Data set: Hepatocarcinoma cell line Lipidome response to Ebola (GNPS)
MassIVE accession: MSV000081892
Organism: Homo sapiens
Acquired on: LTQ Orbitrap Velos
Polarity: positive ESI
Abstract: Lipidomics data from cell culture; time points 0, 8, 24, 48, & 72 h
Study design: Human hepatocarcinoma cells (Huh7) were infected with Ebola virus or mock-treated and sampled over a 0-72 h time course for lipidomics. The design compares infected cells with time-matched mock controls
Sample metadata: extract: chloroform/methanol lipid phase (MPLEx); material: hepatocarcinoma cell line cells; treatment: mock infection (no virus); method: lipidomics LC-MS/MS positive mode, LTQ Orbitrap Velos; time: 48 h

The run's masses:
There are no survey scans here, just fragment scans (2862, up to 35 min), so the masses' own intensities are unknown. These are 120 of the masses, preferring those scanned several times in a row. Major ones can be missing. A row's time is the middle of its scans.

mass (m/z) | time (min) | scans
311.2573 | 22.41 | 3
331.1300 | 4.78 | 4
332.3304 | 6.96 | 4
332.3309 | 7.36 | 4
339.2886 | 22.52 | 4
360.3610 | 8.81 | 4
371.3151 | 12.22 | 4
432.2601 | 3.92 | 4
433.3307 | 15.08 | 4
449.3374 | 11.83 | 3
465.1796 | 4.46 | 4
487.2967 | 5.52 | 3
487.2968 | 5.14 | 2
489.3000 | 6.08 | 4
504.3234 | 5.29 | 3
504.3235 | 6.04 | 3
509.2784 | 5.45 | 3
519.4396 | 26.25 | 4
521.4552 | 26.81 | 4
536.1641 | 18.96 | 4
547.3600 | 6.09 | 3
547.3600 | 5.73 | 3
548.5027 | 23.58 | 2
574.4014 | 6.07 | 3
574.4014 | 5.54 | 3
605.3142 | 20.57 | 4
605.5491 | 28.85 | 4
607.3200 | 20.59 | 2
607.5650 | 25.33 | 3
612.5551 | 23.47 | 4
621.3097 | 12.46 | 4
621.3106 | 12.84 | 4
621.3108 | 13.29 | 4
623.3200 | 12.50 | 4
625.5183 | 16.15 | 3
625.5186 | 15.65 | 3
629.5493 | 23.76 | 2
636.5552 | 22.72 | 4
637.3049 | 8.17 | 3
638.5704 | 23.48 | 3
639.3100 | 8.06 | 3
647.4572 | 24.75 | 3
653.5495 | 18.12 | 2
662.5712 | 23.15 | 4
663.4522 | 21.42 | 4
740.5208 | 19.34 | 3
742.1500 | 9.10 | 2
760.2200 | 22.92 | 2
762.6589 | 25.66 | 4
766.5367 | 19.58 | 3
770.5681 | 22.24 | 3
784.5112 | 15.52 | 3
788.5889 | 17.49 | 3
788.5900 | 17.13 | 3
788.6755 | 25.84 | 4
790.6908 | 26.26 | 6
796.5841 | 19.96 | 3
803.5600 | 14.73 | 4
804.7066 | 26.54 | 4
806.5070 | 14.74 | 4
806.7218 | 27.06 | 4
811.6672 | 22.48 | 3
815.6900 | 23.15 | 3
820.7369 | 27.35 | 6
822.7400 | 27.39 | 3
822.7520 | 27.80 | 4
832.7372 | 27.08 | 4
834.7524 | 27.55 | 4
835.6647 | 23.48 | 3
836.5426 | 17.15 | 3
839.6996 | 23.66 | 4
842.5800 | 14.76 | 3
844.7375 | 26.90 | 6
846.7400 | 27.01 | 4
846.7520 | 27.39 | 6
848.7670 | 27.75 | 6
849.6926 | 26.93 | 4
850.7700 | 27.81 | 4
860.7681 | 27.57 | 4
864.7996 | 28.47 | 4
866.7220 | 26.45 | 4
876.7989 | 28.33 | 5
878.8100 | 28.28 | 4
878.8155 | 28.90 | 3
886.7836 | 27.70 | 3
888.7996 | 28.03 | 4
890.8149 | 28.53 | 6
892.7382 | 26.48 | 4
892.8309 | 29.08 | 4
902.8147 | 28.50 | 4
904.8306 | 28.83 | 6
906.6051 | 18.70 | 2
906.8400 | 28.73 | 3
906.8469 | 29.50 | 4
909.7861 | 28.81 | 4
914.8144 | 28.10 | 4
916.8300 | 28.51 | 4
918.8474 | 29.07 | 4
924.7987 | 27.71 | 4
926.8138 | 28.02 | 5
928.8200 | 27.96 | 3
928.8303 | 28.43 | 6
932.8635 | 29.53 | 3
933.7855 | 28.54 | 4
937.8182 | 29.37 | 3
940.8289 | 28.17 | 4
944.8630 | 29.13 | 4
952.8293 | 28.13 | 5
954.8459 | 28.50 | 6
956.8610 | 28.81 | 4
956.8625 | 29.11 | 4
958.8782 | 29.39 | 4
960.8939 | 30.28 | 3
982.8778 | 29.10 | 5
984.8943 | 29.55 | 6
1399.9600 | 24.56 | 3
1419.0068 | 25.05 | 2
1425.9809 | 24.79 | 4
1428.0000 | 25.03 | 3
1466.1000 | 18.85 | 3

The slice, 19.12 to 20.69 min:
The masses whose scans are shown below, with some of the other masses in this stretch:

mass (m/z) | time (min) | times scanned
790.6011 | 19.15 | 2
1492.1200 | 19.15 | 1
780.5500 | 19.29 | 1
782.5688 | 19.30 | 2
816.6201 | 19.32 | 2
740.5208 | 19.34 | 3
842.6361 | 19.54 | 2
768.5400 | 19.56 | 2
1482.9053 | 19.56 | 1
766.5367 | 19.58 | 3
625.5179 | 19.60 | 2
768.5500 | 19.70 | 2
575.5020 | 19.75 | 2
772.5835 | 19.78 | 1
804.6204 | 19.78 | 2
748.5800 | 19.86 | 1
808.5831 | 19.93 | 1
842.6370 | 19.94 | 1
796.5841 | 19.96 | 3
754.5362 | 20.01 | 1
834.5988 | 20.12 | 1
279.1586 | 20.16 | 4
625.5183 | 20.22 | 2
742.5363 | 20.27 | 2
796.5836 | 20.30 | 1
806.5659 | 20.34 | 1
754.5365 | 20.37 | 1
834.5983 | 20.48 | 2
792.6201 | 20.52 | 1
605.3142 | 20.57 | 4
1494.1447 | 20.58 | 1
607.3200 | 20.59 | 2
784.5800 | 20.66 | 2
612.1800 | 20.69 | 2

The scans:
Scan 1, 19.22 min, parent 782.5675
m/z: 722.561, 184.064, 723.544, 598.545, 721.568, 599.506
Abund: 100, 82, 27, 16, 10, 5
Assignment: Tentative composition C44H81NO8P+. (p = 0.82).
Peaks:
  722.561 C43H79O6P+•

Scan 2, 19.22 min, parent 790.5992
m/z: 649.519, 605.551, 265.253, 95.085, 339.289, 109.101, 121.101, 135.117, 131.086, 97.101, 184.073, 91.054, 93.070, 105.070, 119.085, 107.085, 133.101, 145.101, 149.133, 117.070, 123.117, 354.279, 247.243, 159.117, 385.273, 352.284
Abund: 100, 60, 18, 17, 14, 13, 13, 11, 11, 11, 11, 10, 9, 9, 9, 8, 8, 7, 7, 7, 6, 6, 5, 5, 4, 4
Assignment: Fragments with one fitting formula: 159.117 C12H15+, 149.133 C11H17+, 145.101 C11H13+, 135.117 C10H15+, 133.101 C10H13+, 131.086 C10H11+, 123.117 C9H15+, 121.101 C9H13+, 119.085 C9H11+, 117.070 C9H9+, 109.101 C8H13+, 107.085 C8H11+, 105.070 C8H9+, 97.101 C7H13+, 95.085 C7H11+, 93.070 C7H9+, 91.054 C7H7+.

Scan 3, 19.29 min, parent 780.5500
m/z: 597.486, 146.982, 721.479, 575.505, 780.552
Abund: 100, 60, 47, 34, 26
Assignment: Likely formula C42H80NO8P ([M+Na]+, ion C42H80NNaO8P+). (p = 0.83).
Peaks:
  146.982 C2H5NaO4P+
  575.505 C37H67O4+
  721.479 C39H71NaO8P+ (C3H9N lost)
  780.552 precursor

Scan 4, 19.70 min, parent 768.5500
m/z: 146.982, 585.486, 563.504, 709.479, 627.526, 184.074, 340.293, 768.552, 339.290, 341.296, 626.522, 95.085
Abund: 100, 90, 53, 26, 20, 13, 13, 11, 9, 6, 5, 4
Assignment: Tentative composition C41H80NNaO8P+. (p = 0.74).
Peaks:
  95.085 C7H11+
  146.982 C2H5NaO4P+
  339.290 C21H39O3+
  563.504 C36H67O4+
  626.522 C35H74NNaO4P+
  709.479 C38H71NaO8P+ (C3H9N lost)
  768.552 precursor

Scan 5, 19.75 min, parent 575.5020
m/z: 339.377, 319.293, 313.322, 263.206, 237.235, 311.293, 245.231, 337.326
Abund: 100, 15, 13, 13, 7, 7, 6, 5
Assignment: Tentative composition C37H67O4+. Some main peaks are unassigned, so the spectrum may be mixed.

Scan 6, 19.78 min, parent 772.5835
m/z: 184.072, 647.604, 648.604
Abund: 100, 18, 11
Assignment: The ion is C43H83NO8P+. (p = 0.97)

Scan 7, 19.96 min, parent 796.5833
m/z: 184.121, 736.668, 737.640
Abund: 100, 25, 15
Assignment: Tentative composition C45H83NO8P+. This scan alone may not settle the call. Some main peaks are unassigned, so the spectrum may be mixed.

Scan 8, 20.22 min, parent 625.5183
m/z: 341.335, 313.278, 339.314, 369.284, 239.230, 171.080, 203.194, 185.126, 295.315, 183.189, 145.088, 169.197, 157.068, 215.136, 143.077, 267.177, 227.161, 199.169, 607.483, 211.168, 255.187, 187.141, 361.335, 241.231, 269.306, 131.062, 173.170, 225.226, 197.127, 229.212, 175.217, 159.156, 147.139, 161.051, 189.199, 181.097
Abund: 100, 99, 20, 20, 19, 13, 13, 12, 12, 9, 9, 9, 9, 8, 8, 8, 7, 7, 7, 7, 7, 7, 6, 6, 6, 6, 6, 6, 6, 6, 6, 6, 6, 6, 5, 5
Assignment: The ion is C41H69O4+. This scan alone may not settle the call. Some main peaks are unassigned, so the spectrum may be mixed.

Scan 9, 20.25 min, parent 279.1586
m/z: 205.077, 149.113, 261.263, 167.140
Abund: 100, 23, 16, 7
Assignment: The ion is C16H23O4+. This scan alone may not settle the call. Some main peaks are unassigned, so the spectrum may be mixed.

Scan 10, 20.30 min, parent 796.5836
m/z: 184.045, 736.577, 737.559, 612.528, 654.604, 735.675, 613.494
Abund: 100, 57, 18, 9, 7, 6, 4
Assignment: Tentative composition C45H83NO8P+. This scan alone may not settle the call.

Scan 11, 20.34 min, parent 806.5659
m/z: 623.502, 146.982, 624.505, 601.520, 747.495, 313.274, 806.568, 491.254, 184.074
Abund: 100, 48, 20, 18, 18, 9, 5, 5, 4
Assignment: Tentative composition C44H82NNaO8P+. (p = 0.74).
Peaks:
  146.982 C2H5NaO4P+
  313.274 C19H37O3+
  491.254 C25H41NaO6P+
  601.520 C39H69O4+
  747.495 C41H73NaO8P+ (C3H9N lost)
  806.568 precursor

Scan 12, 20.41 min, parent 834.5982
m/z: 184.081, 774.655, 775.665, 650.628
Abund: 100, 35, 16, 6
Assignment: Tentative composition C48H85NO8P+. This scan alone may not settle the call.

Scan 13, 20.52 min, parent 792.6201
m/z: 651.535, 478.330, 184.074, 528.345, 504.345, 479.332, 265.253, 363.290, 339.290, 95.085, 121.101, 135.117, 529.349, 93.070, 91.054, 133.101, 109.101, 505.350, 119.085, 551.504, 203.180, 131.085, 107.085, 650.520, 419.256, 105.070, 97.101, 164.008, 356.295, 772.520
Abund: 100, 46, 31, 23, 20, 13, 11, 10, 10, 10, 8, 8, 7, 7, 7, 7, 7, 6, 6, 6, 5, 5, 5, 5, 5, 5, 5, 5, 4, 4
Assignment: Fragments with one fitting formula: 135.117 C10H15+, 133.101 C10H13+, 131.085 C10H11+, 121.101 C9H13+, 119.085 C9H11+, 109.101 C8H13+, 107.085 C8H11+, 95.085 C7H11+, 93.070 C7H9+, 91.054 C7H7+.

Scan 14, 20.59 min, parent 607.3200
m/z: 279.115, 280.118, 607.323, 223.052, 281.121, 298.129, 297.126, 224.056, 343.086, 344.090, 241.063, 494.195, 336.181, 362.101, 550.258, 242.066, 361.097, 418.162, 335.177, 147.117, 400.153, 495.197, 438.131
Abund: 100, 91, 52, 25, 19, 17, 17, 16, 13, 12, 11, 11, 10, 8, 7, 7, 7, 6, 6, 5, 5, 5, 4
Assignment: Tentative composition C33H51O6P2+. The selected precursor is its M+2 isotope peak.

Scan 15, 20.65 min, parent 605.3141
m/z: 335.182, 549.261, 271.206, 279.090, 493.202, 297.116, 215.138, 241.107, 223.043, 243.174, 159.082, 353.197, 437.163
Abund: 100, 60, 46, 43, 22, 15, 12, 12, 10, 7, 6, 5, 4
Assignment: The ion is C33H51O6P2+. This scan alone may not settle the call.

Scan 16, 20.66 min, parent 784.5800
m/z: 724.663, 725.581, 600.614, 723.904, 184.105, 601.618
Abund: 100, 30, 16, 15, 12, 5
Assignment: Tentative composition C44H83NO8P+. This scan alone may not settle the call. Some main peaks are unassigned, so the spectrum may be mixed.

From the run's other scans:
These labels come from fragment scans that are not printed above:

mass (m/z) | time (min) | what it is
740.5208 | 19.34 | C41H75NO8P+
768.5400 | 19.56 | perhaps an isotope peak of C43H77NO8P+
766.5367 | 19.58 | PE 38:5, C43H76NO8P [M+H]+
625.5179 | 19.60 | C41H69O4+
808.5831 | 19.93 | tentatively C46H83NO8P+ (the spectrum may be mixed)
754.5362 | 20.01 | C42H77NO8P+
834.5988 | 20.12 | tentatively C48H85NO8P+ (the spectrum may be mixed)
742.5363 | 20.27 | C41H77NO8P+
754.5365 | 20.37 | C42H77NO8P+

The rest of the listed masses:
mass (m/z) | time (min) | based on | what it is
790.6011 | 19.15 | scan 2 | unassigned
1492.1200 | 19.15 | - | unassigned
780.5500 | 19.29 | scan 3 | probably C42H80NO8P [M+Na]+
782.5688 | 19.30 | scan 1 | tentatively C44H81NO8P+
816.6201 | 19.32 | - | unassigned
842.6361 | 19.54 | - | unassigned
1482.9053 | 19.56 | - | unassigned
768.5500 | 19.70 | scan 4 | tentatively C41H80NNaO8P+
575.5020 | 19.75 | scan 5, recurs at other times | tentatively C37H67O4+ (the spectrum may be mixed) (perhaps background, or a peak's tail)
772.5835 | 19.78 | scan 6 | C43H83NO8P+
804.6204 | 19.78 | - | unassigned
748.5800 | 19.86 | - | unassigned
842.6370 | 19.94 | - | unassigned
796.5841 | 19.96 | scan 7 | tentatively C45H83NO8P+ (the spectrum may be mixed)
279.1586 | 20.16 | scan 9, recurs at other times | probably C16H23O4+ (the spectrum may be mixed) (perhaps background, or a peak's tail)
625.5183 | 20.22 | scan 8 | probably C41H69O4+ (the spectrum may be mixed)
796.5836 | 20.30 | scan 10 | tentatively C45H83NO8P+
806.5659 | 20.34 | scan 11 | tentatively C44H82NNaO8P+
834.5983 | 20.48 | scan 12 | tentatively C48H85NO8P+
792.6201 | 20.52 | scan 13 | unassigned
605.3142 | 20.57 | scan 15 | probably C33H51O6P2+
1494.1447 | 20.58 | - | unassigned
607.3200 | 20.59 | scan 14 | perhaps an isotope peak of C33H51O6P2+
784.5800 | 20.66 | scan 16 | tentatively C44H83NO8P+ (the spectrum may be mixed)
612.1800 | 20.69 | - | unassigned